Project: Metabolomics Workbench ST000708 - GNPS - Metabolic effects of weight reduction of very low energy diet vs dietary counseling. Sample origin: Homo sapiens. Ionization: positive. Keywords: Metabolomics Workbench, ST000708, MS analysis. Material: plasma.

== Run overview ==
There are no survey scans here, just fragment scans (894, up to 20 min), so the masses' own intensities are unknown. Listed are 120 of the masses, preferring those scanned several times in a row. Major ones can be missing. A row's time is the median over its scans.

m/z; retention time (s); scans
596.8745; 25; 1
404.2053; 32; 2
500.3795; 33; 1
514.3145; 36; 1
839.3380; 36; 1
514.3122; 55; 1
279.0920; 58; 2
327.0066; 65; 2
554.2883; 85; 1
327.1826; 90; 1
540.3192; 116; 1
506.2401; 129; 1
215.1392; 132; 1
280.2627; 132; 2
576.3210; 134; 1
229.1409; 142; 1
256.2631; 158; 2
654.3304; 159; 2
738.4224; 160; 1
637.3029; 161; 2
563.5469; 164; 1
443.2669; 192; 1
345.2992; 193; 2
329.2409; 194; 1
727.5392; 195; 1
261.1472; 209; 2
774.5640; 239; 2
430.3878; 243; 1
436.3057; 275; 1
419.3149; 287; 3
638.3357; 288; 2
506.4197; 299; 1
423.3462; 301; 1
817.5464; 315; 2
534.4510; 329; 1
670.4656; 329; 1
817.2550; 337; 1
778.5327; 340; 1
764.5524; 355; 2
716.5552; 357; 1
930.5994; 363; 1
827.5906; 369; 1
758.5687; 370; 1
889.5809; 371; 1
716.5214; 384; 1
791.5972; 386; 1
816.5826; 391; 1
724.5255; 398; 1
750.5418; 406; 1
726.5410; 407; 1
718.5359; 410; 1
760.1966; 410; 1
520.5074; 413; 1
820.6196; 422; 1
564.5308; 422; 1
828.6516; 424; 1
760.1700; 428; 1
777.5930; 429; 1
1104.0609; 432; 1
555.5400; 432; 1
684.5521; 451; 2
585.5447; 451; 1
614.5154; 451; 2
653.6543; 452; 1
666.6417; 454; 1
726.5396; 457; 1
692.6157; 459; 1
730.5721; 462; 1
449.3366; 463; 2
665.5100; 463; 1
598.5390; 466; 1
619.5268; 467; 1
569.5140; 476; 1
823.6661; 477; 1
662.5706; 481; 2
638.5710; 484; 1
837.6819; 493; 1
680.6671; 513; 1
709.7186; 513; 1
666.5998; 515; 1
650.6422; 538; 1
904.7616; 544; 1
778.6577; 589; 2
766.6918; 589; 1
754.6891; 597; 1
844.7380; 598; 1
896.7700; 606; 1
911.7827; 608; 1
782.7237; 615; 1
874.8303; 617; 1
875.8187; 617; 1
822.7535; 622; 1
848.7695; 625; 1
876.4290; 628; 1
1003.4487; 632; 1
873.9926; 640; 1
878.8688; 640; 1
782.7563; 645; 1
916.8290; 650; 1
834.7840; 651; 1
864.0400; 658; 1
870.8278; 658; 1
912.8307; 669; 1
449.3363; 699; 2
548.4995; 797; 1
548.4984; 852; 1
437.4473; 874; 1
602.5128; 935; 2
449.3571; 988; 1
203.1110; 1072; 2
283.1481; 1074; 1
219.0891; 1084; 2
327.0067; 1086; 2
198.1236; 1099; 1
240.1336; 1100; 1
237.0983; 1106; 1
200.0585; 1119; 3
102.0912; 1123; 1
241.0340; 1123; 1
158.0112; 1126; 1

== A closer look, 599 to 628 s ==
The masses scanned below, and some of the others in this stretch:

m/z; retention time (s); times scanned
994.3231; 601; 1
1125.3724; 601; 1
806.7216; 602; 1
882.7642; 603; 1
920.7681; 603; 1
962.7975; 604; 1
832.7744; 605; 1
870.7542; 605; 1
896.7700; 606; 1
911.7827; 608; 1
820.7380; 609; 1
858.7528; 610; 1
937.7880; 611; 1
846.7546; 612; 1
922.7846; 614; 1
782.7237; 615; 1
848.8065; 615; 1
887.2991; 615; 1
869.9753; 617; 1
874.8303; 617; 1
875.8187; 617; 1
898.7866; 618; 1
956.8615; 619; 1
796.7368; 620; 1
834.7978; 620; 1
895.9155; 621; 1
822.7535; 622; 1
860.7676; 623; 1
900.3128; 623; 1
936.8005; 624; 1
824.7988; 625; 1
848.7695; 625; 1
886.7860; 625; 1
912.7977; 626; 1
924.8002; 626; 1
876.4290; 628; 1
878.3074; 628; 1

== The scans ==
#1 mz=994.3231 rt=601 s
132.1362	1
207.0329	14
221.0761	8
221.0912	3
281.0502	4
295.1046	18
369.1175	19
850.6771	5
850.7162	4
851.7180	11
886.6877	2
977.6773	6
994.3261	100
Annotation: Likely siloxane background ion. A better scan would help confirm this. (p = 0.93)

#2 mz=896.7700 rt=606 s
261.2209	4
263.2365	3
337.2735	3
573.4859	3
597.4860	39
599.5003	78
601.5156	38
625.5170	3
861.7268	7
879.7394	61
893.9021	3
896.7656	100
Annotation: Level 3: TG 54:6 | C57H98O6 | [M+NH4]+.
Annotated peaks:
  896.7656 C57H102NO6+ (precursor)
  879.7394 C57H99O6+ (loss of NH3)
  861.7268 C57H97O5+ (loss of H2O + NH3)
  601.5156 C39H69O4+
  599.5003 C39H67O4+
  597.4860 C39H65O4+
  337.2735 C21H37O3+
  263.2365 C18H31O+
  261.2209 C18H29O+

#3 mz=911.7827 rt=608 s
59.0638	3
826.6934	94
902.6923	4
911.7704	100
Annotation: Ion formula probably C57H103N2O6+. This ion alone may not settle the call. (p = 0.73).
Annotated peaks:
  911.7704 C57H103N2O6+ (precursor)
  826.6934 C52H92NO6+ (loss of C5H11N)

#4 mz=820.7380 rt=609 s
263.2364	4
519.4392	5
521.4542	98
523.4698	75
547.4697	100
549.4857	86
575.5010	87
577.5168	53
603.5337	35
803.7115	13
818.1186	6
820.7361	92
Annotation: [M+NH4]+ of TG 48:2, C51H94O6 (rule-based lipid annotation). Only the total of carbons and double bonds is known.
Annotated peaks:
  820.7361 C51H98NO6+ (precursor)
  803.7115 C51H95O6+ (loss of NH3)
  603.5337 C39H71O4+
  577.5168 C37H69O4+
  575.5010 C37H67O4+
  549.4857 C35H65O4+
  547.4697 C35H63O4+
  523.4698 C33H63O4+
  521.4542 C33H61O4+
  519.4392 C33H59O4+

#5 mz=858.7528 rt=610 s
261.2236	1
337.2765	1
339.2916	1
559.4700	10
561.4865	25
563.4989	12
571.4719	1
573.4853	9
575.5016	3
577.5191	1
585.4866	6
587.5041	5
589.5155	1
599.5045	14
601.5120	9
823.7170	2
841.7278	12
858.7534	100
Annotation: Level 3: TG 51:4 | C54H96O6 | [M+NH4]+. Sum composition; the individual chains are not resolved.
Annotated peaks:
  858.7534 C54H100NO6+ (precursor)
  841.7278 C54H97O6+ (loss of NH3)
  823.7170 C54H95O5+ (loss of H2O + NH3)
  599.5045 C39H67O4+
  589.5155 C38H69O4+
  587.5041 C38H67O4+
  585.4866 C38H65O4+
  577.5191 C37H69O4+
  575.5016 C37H67O4+
  573.4853 C37H65O4+
  571.4719 C37H63O4+
  563.4989 C36H67O4+
  561.4865 C36H65O4+
  559.4700 C36H63O4+

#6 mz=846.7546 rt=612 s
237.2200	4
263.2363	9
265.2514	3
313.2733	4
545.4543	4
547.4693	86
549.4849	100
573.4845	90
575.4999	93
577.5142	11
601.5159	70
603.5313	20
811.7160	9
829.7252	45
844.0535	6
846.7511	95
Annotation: Lipid: TG 50:3 (C53H96O6, [M+NH4]+).
Annotated peaks:
  846.7511 C53H100NO6+ (precursor)
  829.7252 C53H97O6+ (loss of NH3)
  811.7160 C53H95O5+ (loss of H2O + NH3)
  603.5313 C39H71O4+
  601.5159 C39H69O4+
  577.5142 C37H69O4+
  575.4999 C37H67O4+
  573.4845 C37H65O4+
  549.4849 C35H65O4+
  547.4693 C35H63O4+
  313.2733 C19H37O3+
  263.2363 C18H31O+

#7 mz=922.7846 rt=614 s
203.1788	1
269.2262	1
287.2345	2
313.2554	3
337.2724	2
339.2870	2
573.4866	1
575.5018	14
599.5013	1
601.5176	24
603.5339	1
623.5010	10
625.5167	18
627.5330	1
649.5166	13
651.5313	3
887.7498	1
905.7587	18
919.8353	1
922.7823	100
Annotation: Level 3: TG 56:7 | C59H100O6 | [M+NH4]+. Sum composition; the individual chains are not resolved.
Annotated peaks:
  922.7823 C59H104NO6+ (precursor)
  905.7587 C59H101O6+ (loss of NH3)
  887.7498 C59H99O5+ (loss of H2O + NH3)
  651.5313 C43H71O4+
  649.5166 C43H69O4+
  627.5330 C41H71O4+
  625.5167 C41H69O4+
  623.5010 C41H67O4+
  603.5339 C39H71O4+
  601.5176 C39H69O4+
  599.5013 C39H67O4+
  575.5018 C37H67O4+
  573.4866 C37H65O4+
  339.2870 C21H39O3+
  337.2724 C21H37O3+
  287.2345 C20H31O+
  269.2262 C20H29+
  203.1788 C15H23+

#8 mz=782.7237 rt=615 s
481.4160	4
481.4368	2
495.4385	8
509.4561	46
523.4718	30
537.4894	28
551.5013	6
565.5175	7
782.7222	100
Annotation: Level 3: TG 45:0 | C48H92O6 | [M+NH4]+. Sum composition; the individual chains are not resolved.
Annotated peaks:
  782.7222 C48H96NO6+ (precursor)
  565.5175 C36H69O4+
  551.5013 C35H67O4+
  537.4894 C34H65O4+
  523.4718 C33H63O4+
  509.4561 C32H61O4+
  495.4385 C31H59O4+

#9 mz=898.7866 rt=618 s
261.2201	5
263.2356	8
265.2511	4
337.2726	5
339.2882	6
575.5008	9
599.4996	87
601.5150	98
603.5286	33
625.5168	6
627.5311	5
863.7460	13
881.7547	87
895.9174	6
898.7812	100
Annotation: [M+NH4]+ of TG 54:5, C57H100O6 (rule-based lipid annotation).
Annotated peaks:
  898.7812 C57H104NO6+ (precursor)
  881.7547 C57H101O6+ (loss of NH3)
  863.7460 C57H99O5+ (loss of H2O + NH3)
  627.5311 C41H71O4+
  625.5168 C41H69O4+
  603.5286 C39H71O4+
  601.5150 C39H69O4+
  599.4996 C39H67O4+
  575.5008 C37H67O4+
  339.2882 C21H39O3+
  337.2726 C21H37O3+
  265.2511 C18H33O+
  263.2356 C18H31O+
  261.2201 C18H29O+

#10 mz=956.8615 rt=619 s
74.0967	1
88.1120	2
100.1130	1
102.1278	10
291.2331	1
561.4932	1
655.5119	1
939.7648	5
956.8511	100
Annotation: Ion formula probably C61H114NO6+. A better scan would help confirm this. (p = 0.70).
Annotated peaks:
  956.8511 C61H114NO6+ (precursor)
  291.2331 C19H31O2+

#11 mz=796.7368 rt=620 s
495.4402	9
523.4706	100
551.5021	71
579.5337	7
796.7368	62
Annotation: Level 3: TG 46:0 | C49H94O6 | [M+NH4]+. Sum composition; the individual chains are not resolved.
Annotated peaks:
  796.7368 C49H98NO6+ (precursor)
  579.5337 C37H71O4+
  551.5021 C35H67O4+
  523.4706 C33H63O4+
  495.4402 C31H59O4+

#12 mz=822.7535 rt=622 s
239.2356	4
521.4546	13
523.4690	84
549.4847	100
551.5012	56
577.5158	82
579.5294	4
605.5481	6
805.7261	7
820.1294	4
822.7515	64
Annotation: Level 3: TG 48:1 | C51H96O6 | [M+NH4]+.
Annotated peaks:
  822.7515 C51H100NO6+ (precursor)
  805.7261 C51H97O6+ (loss of NH3)
  605.5481 C39H73O4+
  577.5158 C37H69O4+
  551.5012 C35H67O4+
  549.4847 C35H65O4+
  523.4690 C33H63O4+
  521.4546 C33H61O4+

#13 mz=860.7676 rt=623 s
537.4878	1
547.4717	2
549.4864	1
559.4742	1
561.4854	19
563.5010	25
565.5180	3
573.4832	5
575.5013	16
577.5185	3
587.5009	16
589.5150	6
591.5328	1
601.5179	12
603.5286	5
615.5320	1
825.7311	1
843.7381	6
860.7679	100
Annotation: triacylglycerol; TG 51:3; C54H98O6; [M+NH4]+.
Annotated peaks:
  860.7679 C54H102NO6+ (precursor)
  843.7381 C54H99O6+ (loss of NH3)
  825.7311 C54H97O5+ (loss of H2O + NH3)
  615.5320 C40H71O4+
  603.5286 C39H71O4+
  601.5179 C39H69O4+
  589.5150 C38H69O4+
  587.5009 C38H67O4+
  577.5185 C37H69O4+
  575.5013 C37H67O4+
  573.4832 C37H65O4+
  565.5180 C36H69O4+
  563.5010 C36H67O4+
  561.4854 C36H65O4+
  559.4742 C36H63O4+
  549.4864 C35H65O4+
  547.4717 C35H63O4+
  537.4878 C34H65O4+

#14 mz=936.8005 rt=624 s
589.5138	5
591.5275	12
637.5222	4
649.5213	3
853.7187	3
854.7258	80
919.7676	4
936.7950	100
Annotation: Ion formula C60H106NO6+; adduct and structure open. (p = 0.99). Likely class: Glycerolipids.
Annotated peaks:
  936.7950 C60H106NO6+ (precursor)
  919.7676 C60H103O6+ (loss of NH3)
  854.7258 C54H96NO6+ (loss of C6H10)
  589.5138 C38H69O4+

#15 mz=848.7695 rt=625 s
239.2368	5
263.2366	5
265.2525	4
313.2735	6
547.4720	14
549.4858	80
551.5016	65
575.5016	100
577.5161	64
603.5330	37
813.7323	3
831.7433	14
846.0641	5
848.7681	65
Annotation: [M+NH4]+ of TG 50:2, C53H98O6 (rule-based lipid annotation).
Annotated peaks:
  848.7681 C53H102NO6+ (precursor)
  831.7433 C53H99O6+ (loss of NH3)
  603.5330 C39H71O4+
  577.5161 C37H69O4+
  575.5016 C37H67O4+
  551.5016 C35H67O4+
  549.4858 C35H65O4+
  547.4720 C35H63O4+
  313.2735 C19H37O3+
  263.2366 C18H31O+
  239.2368 C16H31O+

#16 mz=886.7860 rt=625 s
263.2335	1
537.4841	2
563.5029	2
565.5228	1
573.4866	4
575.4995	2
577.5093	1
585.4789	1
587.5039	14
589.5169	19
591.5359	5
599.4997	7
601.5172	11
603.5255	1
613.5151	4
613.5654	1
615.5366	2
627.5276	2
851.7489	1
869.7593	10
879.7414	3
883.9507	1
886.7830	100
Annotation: triacylglycerol; TG 53:4; C56H100O6; [M+NH4]+. Only the total of carbons and double bonds is known.
Annotated peaks:
  886.7830 C56H104NO6+ (precursor)
  869.7593 C56H101O6+ (loss of NH3)
  851.7489 C56H99O5+ (loss of H2O + NH3)
  615.5366 C40H71O4+
  613.5151 C40H69O4+
  601.5172 C39H69O4+
  599.4997 C39H67O4+
  591.5359 C38H71O4+
  589.5169 C38H69O4+
  587.5039 C38H67O4+
  575.4995 C37H67O4+
  573.4866 C37H65O4+
  563.5029 C36H67O4+
  537.4841 C34H65O4+

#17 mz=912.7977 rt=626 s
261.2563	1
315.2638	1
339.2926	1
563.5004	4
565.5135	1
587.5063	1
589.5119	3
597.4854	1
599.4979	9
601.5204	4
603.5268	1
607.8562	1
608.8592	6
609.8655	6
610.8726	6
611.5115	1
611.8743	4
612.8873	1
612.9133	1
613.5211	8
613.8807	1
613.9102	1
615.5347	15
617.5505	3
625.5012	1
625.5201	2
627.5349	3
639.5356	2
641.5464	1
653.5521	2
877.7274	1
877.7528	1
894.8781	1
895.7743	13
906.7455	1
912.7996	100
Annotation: Lipid: TG 55:5 (C58H102O6, [M+NH4]+). Sum composition; the individual chains are not resolved.
Annotated peaks:
  912.7996 C58H106NO6+ (precursor)
  895.7743 C58H103O6+ (loss of NH3)
  653.5521 C43H73O4+
  641.5464 C42H73O4+
  639.5356 C42H71O4+
  627.5349 C41H71O4+
  625.5201 C41H69O4+
  617.5505 C40H73O4+
  615.5347 C40H71O4+
  613.5211 C40H69O4+
  601.5204 C39H69O4+
  599.4979 C39H67O4+
  565.5135 C36H69O4+
  563.5004 C36H67O4+
  261.2563 C19H33+

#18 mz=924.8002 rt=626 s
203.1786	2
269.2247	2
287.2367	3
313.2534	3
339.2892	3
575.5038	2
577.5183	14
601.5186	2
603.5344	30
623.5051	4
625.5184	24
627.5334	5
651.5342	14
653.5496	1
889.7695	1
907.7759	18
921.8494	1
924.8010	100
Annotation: [M+NH4]+ of TG 56:6, C59H102O6 (rule-based lipid annotation). Sum composition; the individual chains are not resolved.
Annotated peaks:
  924.8010 C59H106NO6+ (precursor)
  907.7759 C59H103O6+ (loss of NH3)
  651.5342 C43H71O4+
  627.5334 C41H71O4+
  625.5184 C41H69O4+
  623.5051 C41H67O4+
  603.5344 C39H71O4+
  601.5186 C39H69O4+
  577.5183 C37H69O4+
  575.5038 C37H67O4+
  339.2892 C21H39O3+
  313.2534 C22H33O+
  287.2367 C20H31O+
  269.2247 C20H29+
  203.1786 C15H23+

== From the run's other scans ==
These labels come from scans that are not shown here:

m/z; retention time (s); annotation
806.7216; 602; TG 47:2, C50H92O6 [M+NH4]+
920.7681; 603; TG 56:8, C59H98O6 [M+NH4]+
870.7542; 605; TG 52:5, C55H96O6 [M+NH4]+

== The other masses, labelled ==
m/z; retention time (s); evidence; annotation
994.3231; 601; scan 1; probably a siloxane background ion
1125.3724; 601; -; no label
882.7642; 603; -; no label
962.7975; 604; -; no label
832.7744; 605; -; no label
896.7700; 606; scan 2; TG 54:6, C57H98O6 [M+NH4]+
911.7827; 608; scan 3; tentatively C57H103N2O6+
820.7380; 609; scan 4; TG 48:2, C51H94O6 [M+NH4]+
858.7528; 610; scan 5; TG 51:4, C54H96O6 [M+NH4]+
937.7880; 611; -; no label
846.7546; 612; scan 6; TG 50:3, C53H96O6 [M+NH4]+
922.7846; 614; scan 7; TG 56:7, C59H100O6 [M+NH4]+
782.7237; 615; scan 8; TG 45:0, C48H92O6 [M+NH4]+
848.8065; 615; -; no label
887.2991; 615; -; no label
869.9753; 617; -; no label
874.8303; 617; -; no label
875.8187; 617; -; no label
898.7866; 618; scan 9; TG 54:5, C57H100O6 [M+NH4]+
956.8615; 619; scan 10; tentatively C61H114NO6+
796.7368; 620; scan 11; TG 46:0, C49H94O6 [M+NH4]+
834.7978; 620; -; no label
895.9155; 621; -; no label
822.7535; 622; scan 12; TG 48:1, C51H96O6 [M+NH4]+
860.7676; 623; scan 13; TG 51:3, C54H98O6 [M+NH4]+
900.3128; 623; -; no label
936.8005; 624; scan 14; C60H106NO6+
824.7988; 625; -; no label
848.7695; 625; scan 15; TG 50:2, C53H98O6 [M+NH4]+
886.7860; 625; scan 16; TG 53:4, C56H100O6 [M+NH4]+
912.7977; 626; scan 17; TG 55:5, C58H102O6 [M+NH4]+
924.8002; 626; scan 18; TG 56:6, C59H102O6 [M+NH4]+
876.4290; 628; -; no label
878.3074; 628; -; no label